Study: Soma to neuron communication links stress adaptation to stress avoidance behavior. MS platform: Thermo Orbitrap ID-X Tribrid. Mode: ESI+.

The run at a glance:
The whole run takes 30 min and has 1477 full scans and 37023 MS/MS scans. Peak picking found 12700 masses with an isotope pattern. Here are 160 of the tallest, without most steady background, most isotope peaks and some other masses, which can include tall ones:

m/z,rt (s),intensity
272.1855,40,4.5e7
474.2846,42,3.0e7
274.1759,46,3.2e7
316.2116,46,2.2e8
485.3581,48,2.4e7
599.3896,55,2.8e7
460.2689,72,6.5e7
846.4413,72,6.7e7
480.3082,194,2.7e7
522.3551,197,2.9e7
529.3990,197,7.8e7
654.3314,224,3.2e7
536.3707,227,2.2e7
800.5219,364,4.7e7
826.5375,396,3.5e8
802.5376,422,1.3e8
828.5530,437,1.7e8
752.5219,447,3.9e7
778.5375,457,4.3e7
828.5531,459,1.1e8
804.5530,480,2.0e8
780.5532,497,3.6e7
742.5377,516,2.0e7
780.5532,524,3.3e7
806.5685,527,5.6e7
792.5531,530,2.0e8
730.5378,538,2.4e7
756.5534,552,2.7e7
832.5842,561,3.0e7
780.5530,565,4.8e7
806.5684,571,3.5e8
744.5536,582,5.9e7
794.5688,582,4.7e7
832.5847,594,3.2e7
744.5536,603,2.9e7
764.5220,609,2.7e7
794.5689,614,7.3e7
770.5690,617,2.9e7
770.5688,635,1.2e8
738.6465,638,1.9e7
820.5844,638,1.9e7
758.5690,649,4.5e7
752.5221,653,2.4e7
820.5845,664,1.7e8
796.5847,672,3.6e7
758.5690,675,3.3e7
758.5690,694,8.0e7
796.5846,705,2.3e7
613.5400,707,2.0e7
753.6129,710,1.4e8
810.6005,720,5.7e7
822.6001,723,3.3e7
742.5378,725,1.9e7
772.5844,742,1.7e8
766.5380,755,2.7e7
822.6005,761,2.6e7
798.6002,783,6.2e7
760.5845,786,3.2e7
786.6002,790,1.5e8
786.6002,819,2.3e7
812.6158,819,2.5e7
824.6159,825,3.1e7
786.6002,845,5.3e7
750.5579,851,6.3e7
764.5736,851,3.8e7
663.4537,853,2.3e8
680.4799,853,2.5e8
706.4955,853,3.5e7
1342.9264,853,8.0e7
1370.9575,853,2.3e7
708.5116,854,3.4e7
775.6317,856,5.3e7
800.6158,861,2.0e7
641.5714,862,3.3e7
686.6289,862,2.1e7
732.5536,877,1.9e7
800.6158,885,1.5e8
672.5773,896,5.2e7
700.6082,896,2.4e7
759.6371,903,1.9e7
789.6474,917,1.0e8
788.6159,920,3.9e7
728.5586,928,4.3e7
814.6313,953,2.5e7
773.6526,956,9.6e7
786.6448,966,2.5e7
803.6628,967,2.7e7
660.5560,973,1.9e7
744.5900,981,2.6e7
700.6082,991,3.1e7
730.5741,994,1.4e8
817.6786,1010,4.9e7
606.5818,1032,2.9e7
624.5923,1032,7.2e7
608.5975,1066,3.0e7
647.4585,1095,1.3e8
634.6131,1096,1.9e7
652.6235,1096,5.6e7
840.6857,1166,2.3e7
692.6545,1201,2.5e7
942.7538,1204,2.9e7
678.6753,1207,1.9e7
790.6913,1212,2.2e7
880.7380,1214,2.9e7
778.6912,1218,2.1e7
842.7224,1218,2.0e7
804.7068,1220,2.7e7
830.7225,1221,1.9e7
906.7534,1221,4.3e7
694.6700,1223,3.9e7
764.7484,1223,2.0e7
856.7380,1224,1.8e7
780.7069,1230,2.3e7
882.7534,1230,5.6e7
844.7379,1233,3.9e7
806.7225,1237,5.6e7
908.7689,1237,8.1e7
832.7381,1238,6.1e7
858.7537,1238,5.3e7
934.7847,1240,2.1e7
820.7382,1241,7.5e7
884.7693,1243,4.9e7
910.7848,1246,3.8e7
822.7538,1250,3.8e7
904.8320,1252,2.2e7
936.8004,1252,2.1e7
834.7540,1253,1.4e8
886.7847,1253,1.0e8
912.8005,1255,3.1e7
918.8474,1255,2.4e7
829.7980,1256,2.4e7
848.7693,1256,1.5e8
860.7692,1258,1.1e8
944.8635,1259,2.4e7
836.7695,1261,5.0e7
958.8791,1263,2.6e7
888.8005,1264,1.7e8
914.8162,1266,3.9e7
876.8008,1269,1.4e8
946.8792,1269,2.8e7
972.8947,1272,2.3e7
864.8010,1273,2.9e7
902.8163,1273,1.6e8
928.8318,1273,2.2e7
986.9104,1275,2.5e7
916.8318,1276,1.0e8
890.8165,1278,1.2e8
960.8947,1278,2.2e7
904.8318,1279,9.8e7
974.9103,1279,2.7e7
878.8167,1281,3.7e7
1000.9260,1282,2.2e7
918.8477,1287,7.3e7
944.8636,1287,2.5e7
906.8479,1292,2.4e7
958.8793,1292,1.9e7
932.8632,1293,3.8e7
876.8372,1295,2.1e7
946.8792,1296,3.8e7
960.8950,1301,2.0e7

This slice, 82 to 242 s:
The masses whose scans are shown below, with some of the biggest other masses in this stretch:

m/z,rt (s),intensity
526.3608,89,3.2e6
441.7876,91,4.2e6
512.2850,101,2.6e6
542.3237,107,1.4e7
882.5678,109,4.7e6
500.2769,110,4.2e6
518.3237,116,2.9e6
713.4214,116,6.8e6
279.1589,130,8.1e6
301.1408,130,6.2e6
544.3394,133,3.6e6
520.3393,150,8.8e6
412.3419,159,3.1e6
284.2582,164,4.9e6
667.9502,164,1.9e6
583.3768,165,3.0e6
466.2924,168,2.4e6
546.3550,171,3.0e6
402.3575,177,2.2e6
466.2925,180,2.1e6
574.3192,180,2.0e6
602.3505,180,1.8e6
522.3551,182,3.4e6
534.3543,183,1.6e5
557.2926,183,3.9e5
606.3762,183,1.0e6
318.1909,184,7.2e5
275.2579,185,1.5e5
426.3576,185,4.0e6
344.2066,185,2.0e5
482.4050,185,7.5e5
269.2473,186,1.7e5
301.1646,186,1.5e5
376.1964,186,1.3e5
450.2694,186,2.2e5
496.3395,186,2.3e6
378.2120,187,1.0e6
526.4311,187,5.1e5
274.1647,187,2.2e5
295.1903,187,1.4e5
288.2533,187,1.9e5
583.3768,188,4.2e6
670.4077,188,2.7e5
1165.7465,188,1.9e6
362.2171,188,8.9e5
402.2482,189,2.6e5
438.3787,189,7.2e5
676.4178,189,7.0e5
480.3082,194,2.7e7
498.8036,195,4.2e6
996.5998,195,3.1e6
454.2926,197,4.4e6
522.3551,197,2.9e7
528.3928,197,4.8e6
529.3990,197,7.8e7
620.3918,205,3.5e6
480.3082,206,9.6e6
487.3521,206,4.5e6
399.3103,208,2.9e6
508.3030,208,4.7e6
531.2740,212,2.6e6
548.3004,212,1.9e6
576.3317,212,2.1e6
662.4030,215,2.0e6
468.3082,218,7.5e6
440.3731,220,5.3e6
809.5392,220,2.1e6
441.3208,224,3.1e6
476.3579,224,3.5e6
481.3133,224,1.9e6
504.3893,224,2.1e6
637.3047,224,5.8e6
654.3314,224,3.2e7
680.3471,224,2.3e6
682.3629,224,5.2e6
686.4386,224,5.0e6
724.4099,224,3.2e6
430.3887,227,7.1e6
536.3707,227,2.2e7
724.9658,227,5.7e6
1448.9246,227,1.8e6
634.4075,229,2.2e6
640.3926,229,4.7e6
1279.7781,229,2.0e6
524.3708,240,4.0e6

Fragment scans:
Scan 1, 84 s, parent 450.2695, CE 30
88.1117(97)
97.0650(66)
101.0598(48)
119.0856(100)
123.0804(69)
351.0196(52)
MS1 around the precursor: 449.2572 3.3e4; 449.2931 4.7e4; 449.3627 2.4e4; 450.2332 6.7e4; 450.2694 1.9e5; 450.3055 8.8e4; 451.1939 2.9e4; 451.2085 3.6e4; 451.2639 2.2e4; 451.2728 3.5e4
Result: Precursor ion composition C21H40NO9+; no structure assigned.
Annotated peaks: m/z 97.0650 C6H9O+ | m/z 101.0598 C5H9O2+ | m/z 119.0856 C9H11+ | m/z 123.0804 C8H11O+

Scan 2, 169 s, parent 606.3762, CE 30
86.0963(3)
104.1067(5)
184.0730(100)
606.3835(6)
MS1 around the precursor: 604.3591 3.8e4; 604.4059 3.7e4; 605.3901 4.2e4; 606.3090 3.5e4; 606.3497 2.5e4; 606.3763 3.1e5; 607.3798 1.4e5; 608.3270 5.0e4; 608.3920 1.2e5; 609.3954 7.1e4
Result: A weak lead: PC 22:2;O, C30H56NO9P, [M+H]+. (p = 0.56).
Annotated peaks: m/z 104.1067 C5H14NO+ | m/z 184.0730 C5H15NO4P+

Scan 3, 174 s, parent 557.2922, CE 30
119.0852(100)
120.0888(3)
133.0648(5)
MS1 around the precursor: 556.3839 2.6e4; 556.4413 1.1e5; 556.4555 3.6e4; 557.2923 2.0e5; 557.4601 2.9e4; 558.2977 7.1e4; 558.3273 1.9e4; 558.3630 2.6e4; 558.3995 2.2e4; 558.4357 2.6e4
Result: Fragments with one fitting formula: 119.0852 C9H11+. No confident formula. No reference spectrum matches.

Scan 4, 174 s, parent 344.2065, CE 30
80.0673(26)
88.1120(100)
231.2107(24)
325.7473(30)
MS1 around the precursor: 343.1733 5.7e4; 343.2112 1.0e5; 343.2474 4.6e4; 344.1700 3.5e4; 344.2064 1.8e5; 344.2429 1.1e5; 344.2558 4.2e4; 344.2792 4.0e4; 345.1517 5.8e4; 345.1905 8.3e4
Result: Best ion formula, uncertain: C17H30NO6+. This ion alone may not settle the call. (p = 0.82) The spectrum may be mixed.
Annotated peaks: m/z 88.1120 C5H14N+

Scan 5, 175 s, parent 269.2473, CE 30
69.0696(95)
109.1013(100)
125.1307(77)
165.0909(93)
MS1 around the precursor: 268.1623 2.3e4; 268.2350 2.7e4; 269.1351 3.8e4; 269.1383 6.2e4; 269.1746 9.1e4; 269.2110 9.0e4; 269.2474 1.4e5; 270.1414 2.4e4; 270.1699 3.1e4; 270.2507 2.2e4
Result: The ion is C17H33O2+. (p = 0.97).
Annotated peaks: m/z 69.0696 C5H9+ | m/z 109.1013 C8H13+

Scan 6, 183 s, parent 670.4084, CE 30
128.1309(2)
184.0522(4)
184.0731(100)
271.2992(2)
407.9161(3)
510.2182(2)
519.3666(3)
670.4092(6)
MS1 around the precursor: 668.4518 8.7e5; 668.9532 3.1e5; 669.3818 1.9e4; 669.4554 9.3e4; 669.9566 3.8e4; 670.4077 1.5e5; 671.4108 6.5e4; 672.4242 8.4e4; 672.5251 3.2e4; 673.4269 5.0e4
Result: Best ion formula, uncertain: C35H61NO9P+. A better scan would help confirm this. (p = 0.82).
Annotated peaks: m/z 184.0731 C5H15NO4P+ | m/z 670.4092 precursor

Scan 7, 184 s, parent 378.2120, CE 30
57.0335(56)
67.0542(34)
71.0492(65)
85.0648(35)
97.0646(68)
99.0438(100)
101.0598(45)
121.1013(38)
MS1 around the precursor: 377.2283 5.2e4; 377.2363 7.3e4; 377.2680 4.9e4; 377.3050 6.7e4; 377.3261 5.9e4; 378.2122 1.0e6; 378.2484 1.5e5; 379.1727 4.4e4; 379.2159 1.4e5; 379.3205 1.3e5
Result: Best ion formula, uncertain: C17H32NO8+. (p = 0.79).
Annotated peaks: m/z 57.0335 C3H5O+ | m/z 67.0542 C5H7+ | m/z 71.0492 C4H7O+ | m/z 85.0648 C5H9O+ | m/z 97.0646 C6H9O+ | m/z 99.0438 C5H7O2+ | m/z 101.0598 C5H9O2+ | m/z 121.1013 C9H13+

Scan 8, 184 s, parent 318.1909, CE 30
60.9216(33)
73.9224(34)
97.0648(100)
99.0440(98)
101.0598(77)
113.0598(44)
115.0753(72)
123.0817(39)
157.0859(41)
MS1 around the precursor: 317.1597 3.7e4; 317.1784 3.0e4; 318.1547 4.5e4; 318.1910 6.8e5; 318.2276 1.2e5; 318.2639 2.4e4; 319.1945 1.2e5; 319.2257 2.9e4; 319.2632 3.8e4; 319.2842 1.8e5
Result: Best ion formula, uncertain: C15H28NO6+. (p = 0.87).
Annotated peaks: m/z 97.0648 C6H9O+ | m/z 99.0440 C5H7O2+ | m/z 101.0598 C5H9O2+ | m/z 113.0598 C6H9O2+ | m/z 115.0753 C6H11O2+ | m/z 157.0859 C8H13O3+

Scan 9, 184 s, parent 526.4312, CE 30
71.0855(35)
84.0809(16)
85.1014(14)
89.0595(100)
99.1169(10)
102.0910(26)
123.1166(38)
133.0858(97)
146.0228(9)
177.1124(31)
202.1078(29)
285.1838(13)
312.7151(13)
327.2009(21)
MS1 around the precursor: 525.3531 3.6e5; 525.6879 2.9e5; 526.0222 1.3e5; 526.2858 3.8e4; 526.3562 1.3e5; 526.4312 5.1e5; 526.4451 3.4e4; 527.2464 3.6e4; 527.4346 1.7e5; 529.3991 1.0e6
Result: The ion is C27H60NO8+. (p = 1.00).
Annotated peaks: m/z 71.0855 C5H11+ | m/z 85.1014 C6H13+ | m/z 99.1169 C7H15+ | m/z 123.1166 C9H15+ | m/z 202.1078 C9H16NO4+ | m/z 327.2009 C14H31O8+

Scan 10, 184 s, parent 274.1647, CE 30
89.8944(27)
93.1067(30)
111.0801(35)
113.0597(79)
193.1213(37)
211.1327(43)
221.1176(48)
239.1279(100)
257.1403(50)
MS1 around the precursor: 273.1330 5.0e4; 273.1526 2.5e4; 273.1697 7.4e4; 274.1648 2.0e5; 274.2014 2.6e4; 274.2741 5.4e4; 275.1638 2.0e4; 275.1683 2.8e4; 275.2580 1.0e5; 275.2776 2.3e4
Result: Likely formula C13H20O5 ([M+NH4]+, ion C13H24NO5+). (p = 0.96).
Annotated peaks: m/z 111.0801 C7H11O+ | m/z 113.0597 C6H9O2+ | m/z 193.1213 C12H17O2+ | m/z 211.1327 C12H19O3+ (loss of CH5NO2) | m/z 221.1176 C13H17O3+ (loss of 2 H2O + NH3) | m/z 239.1279 C13H19O4+ (loss of H2O + NH3)

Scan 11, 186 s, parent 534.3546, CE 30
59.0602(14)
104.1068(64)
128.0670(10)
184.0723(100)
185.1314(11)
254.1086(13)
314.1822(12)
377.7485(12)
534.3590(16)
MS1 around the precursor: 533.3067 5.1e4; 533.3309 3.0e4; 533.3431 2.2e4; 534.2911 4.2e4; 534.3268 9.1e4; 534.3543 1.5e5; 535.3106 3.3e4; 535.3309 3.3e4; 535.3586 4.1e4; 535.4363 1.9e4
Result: Level 3: LPC 19:2 | C27H52NO7P | [M+H]+.
Annotated peaks: m/z 104.1068 C5H14NO+ | m/z 184.0723 C5H15NO4P+ | m/z 185.1314 C14H17+ | m/z 534.3590 precursor

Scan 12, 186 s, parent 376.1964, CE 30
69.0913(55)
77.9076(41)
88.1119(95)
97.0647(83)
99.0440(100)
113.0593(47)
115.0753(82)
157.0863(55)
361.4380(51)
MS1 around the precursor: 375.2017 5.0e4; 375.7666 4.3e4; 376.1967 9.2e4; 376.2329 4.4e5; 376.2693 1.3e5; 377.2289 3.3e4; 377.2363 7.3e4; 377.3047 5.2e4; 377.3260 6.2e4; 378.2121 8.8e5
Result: Best ion formula, uncertain: C17H30NO8+. A better scan would help confirm this. (p = 0.84) The spectrum may be mixed.
Annotated peaks: m/z 97.0647 C6H9O+ | m/z 99.0440 C5H7O2+ | m/z 113.0593 C6H9O2+ | m/z 115.0753 C6H11O2+ | m/z 157.0863 C8H13O3+

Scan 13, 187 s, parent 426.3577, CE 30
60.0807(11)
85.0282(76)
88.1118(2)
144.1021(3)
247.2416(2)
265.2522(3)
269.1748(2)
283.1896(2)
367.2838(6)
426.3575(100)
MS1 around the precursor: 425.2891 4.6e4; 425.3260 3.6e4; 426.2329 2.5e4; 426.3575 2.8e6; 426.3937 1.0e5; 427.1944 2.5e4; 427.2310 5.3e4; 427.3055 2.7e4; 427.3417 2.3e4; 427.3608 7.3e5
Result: The ion is C25H48NO4+. (p = 1.00).
Annotated peaks: m/z 60.0807 C3H10N+ | m/z 85.0282 C4H5O2+ | m/z 144.1021 C7H14NO2+ | m/z 265.2522 C18H33O+ | m/z 367.2838 C22H39O4+ (loss of C3H9N) | m/z 426.3575 precursor

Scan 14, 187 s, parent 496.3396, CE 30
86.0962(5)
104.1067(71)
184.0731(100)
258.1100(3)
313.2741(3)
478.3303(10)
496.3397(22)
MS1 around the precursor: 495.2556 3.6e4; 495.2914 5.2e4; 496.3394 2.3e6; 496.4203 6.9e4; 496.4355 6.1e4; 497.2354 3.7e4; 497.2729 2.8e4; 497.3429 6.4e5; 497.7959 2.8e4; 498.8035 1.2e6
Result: Fragments are those of a lysophosphatidylcholine. Mass fits LPC 16:0, C24H50NO7P, as [M+H]+. Branching and the place of the chain on the backbone are not determined.
Annotated peaks: m/z 86.0962 C5H12N+ | m/z 104.1067 C5H14NO+ | m/z 184.0731 C5H15NO4P+ | m/z 496.3397 precursor

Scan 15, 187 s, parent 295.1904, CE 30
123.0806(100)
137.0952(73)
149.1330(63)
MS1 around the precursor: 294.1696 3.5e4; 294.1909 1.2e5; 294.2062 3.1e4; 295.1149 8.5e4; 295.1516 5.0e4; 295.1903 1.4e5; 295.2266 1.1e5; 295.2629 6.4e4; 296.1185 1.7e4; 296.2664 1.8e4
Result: The ion is C17H27O4+. (p = 0.97).
Annotated peaks: m/z 123.0806 C8H11O+ | m/z 137.0952 C9H13O+ | m/z 149.1330 C11H17+

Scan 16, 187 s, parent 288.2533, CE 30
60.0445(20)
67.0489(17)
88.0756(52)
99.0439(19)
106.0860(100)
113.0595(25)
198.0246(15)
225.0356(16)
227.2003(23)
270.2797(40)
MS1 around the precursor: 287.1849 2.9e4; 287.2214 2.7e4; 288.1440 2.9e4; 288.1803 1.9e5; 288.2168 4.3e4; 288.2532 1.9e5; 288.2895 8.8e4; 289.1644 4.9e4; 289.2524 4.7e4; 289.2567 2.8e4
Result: [M+H]+ of C16H33NO3; probably Lauryl diethanolamide, CCCCCCCCCCCC(=O)N(CCO)CCO or a near isomer. A better scan would help confirm this. (p = 0.74) The spectrum may be mixed.
Annotated peaks: m/z 60.0445 C2H6NO+ | m/z 88.0756 C4H10NO+ | m/z 99.0439 C5H7O2+ | m/z 106.0860 C4H12NO2+ | m/z 113.0595 C6H9O2+ | m/z 227.2003 C14H27O2+ (loss of C2H7NO)
Ranked candidates for C16H33NO3 [M+H]+: Lauryl diethanolamide, CCCCCCCCCCCC(=O)N(CCO)CCO 44% | not listed 56%

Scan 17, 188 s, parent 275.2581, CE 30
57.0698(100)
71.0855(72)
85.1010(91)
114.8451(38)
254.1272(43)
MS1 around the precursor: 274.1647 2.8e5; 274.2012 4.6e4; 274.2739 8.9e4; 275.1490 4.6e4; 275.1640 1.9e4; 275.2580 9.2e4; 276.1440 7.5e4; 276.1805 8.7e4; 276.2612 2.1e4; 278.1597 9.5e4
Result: The ion is C16H35O3+. (p = 0.99).
Annotated peaks: m/z 57.0698 C4H9+ | m/z 71.0855 C5H11+ | m/z 85.1010 C6H13+

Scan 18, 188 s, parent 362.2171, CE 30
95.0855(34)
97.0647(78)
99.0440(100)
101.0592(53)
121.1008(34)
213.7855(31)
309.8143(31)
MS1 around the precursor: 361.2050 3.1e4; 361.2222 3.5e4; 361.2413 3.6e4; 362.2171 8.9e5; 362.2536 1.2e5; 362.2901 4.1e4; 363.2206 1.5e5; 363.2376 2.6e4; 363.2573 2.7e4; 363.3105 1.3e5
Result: Best ion formula, uncertain: C17H32NO7+. (p = 0.75).
Annotated peaks: m/z 95.0855 C7H11+ | m/z 97.0647 C6H9O+ | m/z 99.0440 C5H7O2+ | m/z 101.0592 C5H9O2+ | m/z 121.1008 C9H13+

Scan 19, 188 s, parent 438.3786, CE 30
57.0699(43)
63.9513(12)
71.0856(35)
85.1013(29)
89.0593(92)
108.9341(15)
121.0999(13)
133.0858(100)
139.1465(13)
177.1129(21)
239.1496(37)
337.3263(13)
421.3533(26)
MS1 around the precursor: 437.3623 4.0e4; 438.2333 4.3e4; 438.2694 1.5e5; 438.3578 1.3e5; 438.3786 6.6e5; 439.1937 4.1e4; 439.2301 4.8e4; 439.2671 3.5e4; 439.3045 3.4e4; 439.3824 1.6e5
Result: Likely formula C23H48O6 ([M+NH4]+, ion C23H52NO6+). (p = 0.96).
Annotated peaks: m/z 57.0699 C4H9+ | m/z 71.0856 C5H11+ | m/z 85.1013 C6H13+

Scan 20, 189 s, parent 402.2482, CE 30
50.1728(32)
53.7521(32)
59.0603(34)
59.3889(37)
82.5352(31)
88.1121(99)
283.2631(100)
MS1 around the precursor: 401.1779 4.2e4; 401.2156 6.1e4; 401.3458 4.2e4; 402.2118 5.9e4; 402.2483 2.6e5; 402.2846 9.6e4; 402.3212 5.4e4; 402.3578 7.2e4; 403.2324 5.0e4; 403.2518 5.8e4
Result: Best ion formula, uncertain: C20H36NO7+. This ion alone may not settle the call. (p = 0.65) The spectrum may be mixed.
Annotated peaks: m/z 88.1121 C5H14N+ | m/z 283.2631 C18H35O2+

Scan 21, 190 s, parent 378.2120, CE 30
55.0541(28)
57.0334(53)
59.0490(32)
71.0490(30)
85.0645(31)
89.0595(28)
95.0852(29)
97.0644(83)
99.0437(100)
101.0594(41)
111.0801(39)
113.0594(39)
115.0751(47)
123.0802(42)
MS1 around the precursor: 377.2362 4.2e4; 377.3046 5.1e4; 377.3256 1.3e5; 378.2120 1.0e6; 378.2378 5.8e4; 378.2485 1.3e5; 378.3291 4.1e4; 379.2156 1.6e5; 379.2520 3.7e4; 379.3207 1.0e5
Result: The ion is C17H32NO8+. (p = 0.92).
Annotated peaks: m/z 55.0541 C4H7+ | m/z 57.0334 C3H5O+ | m/z 59.0490 C3H7O+ | m/z 71.0490 C4H7O+ | m/z 85.0645 C5H9O+ | m/z 89.0595 C4H9O2+ | m/z 95.0852 C7H11+ | m/z 97.0644 C6H9O+ | m/z 99.0437 C5H7O2+ | m/z 101.0594 C5H9O2+ | m/z 111.0801 C7H11O+ | m/z 113.0594 C6H9O2+ | m/z 115.0751 C6H11O2+ | m/z 123.0802 C8H11O+

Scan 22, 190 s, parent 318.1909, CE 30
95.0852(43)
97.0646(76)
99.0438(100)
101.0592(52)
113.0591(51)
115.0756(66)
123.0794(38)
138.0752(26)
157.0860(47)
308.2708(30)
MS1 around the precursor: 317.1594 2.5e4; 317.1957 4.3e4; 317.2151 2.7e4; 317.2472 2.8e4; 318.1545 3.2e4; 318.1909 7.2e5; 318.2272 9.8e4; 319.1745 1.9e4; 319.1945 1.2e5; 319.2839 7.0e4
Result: Best ion formula, uncertain: C15H28NO6+. (p = 0.87).
Annotated peaks: m/z 95.0852 C7H11+ | m/z 97.0646 C6H9O+ | m/z 99.0438 C5H7O2+ | m/z 101.0592 C5H9O2+ | m/z 113.0591 C6H9O2+ | m/z 115.0756 C6H11O2+ | m/z 123.0794 C8H11O+ | m/z 157.0860 C8H13O3+

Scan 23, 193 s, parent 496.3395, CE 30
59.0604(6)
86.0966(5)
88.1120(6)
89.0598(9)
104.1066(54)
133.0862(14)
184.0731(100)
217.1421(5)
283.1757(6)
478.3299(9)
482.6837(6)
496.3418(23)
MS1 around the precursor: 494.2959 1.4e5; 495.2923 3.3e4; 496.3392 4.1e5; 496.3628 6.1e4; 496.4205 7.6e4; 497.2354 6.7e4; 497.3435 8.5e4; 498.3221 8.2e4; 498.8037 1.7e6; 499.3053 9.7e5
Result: Level 3: LPC 16:0 | C24H50NO7P | [M+H]+. The spectrum gives chain length, not branching or attachment site.
Annotated peaks: m/z 86.0966 C5H12N+ | m/z 88.1120 C5H14N+ | m/z 104.1066 C5H14NO+ | m/z 184.0731 C5H15NO4P+ | m/z 217.1421 C11H21O4+ | m/z 496.3418 precursor

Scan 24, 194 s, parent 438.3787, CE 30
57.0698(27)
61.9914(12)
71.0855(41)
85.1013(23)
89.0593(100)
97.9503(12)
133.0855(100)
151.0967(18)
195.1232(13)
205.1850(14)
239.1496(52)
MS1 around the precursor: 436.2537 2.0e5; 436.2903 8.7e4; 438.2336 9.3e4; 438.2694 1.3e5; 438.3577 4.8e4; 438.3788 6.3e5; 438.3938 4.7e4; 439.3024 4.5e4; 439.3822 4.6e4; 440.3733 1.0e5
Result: Likely formula C23H48O6 ([M+NH4]+, ion C23H52NO6+). (p = 0.96).
Annotated peaks: m/z 57.0698 C4H9+ | m/z 71.0855 C5H11+ | m/z 85.1013 C6H13+ | m/z 151.0967 C6H15O4+ | m/z 195.1232 C8H19O5+

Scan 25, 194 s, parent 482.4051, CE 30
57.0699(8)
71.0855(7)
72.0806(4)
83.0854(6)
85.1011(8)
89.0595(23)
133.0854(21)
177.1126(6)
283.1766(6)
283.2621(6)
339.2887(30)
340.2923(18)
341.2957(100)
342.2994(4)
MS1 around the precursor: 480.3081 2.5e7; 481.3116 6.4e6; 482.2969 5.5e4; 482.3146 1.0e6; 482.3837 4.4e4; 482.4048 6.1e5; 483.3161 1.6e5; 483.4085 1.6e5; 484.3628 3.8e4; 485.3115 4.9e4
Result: The ion is C25H56NO7+. A better scan would help confirm this. Some main peaks are unassigned, so the spectrum may be mixed. The spectrum may be mixed.

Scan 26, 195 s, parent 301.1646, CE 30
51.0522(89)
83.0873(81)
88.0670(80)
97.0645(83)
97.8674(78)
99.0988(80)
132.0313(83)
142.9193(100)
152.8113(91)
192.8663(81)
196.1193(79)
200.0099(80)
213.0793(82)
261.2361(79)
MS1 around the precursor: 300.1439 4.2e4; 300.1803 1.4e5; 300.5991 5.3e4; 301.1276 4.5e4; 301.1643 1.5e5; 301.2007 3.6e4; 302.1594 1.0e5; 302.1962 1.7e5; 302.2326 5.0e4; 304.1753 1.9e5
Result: Best ion formula, uncertain: C15H25O6+. This ion alone may not settle the call. Some main peaks are unassigned, so the spectrum may be mixed.

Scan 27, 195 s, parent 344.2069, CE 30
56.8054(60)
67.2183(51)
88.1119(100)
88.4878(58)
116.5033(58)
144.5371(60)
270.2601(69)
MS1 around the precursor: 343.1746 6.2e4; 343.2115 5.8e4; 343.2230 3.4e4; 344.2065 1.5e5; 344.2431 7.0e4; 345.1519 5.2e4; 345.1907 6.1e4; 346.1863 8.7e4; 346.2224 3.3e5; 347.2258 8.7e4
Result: Best ion formula, uncertain: C17H30NO6+. A better scan would help confirm this. Some main peaks are unassigned, so the spectrum may be mixed.

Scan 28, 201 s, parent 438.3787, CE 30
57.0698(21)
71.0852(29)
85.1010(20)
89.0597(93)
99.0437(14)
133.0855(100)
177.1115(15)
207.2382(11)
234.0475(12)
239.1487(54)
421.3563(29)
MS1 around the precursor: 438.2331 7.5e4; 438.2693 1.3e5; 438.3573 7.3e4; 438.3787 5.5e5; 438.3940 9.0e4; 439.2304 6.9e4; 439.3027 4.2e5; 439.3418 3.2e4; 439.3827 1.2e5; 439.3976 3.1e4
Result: Likely formula C23H48O6 ([M+NH4]+, ion C23H52NO6+). (p = 0.95).
Annotated peaks: m/z 57.0698 C4H9+ | m/z 71.0852 C5H11+ | m/z 85.1010 C6H13+ | m/z 99.0437 C5H7O2+ | m/z 239.1487 C10H23O6+

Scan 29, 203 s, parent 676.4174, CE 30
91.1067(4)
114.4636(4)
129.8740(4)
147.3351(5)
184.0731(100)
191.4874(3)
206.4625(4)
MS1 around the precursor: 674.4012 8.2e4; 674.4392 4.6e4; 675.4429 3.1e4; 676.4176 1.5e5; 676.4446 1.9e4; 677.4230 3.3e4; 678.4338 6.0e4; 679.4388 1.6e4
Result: A weak lead: PC 26:3;O2, C34H62NO10P, [M+H]+. (p = 0.62).
Annotated peaks: m/z 184.0731 C5H15NO4P+

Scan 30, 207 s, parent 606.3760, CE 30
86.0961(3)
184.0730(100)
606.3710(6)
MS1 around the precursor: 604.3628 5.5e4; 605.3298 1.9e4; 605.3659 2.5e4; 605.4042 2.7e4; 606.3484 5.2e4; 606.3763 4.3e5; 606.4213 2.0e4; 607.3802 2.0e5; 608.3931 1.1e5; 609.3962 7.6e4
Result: Best ion formula, uncertain: C30H57NO9P+. (p = 0.78). Likely class: Glycerophospholipids. A better scan would help confirm this.
Annotated peaks: m/z 184.0730 C5H15NO4P+ | m/z 606.3710 precursor

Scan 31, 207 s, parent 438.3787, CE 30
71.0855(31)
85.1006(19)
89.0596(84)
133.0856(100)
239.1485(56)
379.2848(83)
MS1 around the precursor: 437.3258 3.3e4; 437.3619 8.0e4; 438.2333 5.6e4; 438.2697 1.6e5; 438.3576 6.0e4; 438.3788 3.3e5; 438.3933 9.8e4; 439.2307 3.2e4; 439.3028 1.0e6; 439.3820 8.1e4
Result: Tentatively 2-[2-[2-[2-(2-tridecoxyethoxy)ethoxy]ethoxy]ethoxy]ethanol, CCCCCCCCCCCCCOCCOCCOCCOCCOCCO or a related isomer (C23H48O6, [M+NH4]+). (p = 0.52) The spectrum may be mixed.
Annotated peaks: m/z 71.0855 C5H11+ | m/z 85.1006 C6H13+ | m/z 239.1485 C10H23O6+
Ranked candidates for C23H48O6 [M+NH4]+: 2-[2-[2-[2-(2-tridecoxyethoxy)ethoxy]ethoxy]ethoxy]ethanol, CCCCCCCCCCCCCOCCOCCOCCOCCOCCO 44% | not listed 56%

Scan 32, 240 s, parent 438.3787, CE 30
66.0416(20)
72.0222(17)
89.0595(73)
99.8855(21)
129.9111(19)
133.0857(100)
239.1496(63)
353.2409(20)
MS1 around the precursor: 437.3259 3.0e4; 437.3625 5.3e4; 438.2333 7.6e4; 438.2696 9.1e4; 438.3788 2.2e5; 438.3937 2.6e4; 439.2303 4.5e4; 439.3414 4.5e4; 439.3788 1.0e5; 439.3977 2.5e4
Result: Best ion formula, uncertain: C23H52NO6+. A better scan would help confirm this. (p = 0.83).
Ranked candidates for C23H48O6 [M+NH4]+: 2-[2-[2-[2-(2-tridecoxyethoxy)ethoxy]ethoxy]ethoxy]ethanol, CCCCCCCCCCCCCOCCOCCOCCOCCOCCO 13% | not listed 87%

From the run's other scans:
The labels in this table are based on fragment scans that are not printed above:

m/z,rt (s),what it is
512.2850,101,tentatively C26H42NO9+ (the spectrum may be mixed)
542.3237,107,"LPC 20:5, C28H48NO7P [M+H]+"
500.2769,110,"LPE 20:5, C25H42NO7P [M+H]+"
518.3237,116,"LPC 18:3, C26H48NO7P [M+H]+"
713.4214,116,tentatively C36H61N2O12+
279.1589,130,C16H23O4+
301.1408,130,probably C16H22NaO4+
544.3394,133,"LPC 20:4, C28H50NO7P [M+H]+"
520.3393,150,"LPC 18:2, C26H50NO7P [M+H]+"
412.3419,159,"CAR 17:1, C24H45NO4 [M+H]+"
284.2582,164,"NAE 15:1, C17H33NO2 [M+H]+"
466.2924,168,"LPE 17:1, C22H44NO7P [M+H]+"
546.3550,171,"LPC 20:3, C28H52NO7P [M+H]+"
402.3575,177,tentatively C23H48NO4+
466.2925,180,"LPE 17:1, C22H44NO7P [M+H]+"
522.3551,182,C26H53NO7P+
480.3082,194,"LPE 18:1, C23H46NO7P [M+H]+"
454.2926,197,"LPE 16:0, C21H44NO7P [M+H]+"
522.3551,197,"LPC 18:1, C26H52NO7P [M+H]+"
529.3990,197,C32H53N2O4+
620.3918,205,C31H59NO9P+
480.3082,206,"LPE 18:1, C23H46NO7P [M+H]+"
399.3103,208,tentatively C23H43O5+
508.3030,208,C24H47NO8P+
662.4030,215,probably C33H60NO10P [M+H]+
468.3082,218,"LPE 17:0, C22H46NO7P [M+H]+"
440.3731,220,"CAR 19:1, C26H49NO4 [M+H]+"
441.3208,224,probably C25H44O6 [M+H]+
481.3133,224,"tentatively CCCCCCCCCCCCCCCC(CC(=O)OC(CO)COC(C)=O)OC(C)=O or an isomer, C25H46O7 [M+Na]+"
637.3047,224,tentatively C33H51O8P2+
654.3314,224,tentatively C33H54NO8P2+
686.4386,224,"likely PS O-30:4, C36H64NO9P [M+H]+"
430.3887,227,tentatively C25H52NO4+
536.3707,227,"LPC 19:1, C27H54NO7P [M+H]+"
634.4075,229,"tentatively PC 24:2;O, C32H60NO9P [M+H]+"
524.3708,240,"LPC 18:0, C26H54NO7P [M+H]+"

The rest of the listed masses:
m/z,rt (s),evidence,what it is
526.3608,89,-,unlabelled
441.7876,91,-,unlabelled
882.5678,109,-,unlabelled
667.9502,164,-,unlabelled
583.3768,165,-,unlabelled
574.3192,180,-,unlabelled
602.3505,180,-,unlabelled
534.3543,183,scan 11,"LPC 19:2, C27H52NO7P [M+H]+"
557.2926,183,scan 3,unlabelled
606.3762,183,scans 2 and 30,"tentatively PC 22:2;O, C30H56NO9P [M+H]+"
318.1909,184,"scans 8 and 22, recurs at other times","tentatively C15H28NO6+ (perhaps background, or a peak's tail)"
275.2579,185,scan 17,C16H35O3+
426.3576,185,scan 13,C25H48NO4+
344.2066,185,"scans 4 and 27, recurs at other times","tentatively C17H30NO6+ (the spectrum may be mixed) (perhaps background, or a peak's tail)"
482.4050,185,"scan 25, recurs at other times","probably C25H56NO7+ (the spectrum may be mixed) (perhaps background, or a peak's tail)"
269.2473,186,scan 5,C17H33O2+
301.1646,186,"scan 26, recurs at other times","tentatively C15H25O6+ (the spectrum may be mixed) (perhaps background, or a peak's tail)"
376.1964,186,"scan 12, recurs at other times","tentatively C17H30NO8+ (the spectrum may be mixed) (perhaps background, or a peak's tail)"
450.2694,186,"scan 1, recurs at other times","C21H40NO9+ (perhaps background, or a peak's tail)"
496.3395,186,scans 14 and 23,"LPC 16:0, C24H50NO7P [M+H]+"
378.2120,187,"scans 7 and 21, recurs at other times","tentatively C17H32NO8+ (perhaps background, or a peak's tail)"
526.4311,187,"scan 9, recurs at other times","C27H60NO8+ (perhaps background, or a peak's tail)"
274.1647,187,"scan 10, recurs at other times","probably C13H20O5 [M+NH4]+ (perhaps background, or a peak's tail)"
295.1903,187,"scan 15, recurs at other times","C17H27O4+ (perhaps background, or a peak's tail)"
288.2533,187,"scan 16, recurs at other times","likely Lauryl diethanolamide or an isomer, C16H33NO3 [M+H]+ (the spectrum may be mixed), usually a lab contaminant (perhaps background, or a peak's tail)"
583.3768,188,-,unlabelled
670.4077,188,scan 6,tentatively C35H61NO9P+
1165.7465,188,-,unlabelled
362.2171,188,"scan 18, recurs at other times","tentatively C17H32NO7+ (perhaps background, or a peak's tail)"
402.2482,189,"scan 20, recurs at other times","tentatively C20H36NO7+ (the spectrum may be mixed) (perhaps background, or a peak's tail)"
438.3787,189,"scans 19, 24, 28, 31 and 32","tentatively 2-[2-[2-[2-(2-tridecoxyethoxy)ethoxy]ethoxy]ethoxy]ethanol or an isomer, C23H48O6 [M+NH4]+ (the spectrum may be mixed), usually a lab contaminant"
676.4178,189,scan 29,"tentatively PC 26:3;O2, C34H62NO10P [M+H]+"
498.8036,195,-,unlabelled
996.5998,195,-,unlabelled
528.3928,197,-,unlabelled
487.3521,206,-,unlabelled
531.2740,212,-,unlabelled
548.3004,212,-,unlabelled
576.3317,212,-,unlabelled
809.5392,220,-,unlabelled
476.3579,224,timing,probably [M+NH4]+ of the molecule that gives 481.3133 (C25H46O7)
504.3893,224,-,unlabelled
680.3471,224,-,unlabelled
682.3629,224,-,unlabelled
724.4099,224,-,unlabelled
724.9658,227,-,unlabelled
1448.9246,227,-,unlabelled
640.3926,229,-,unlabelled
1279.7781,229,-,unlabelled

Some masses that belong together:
- At 224 s, 2 masses probably come from one molecule, tentatively CCCCCCCCCCCCCCCC(CC(=O)OC(CO)COC(C)=O)OC(C)=O or an isomer (C25H46O7): 481.3133 [M+Na]+ and 476.3579 [M+NH4]+.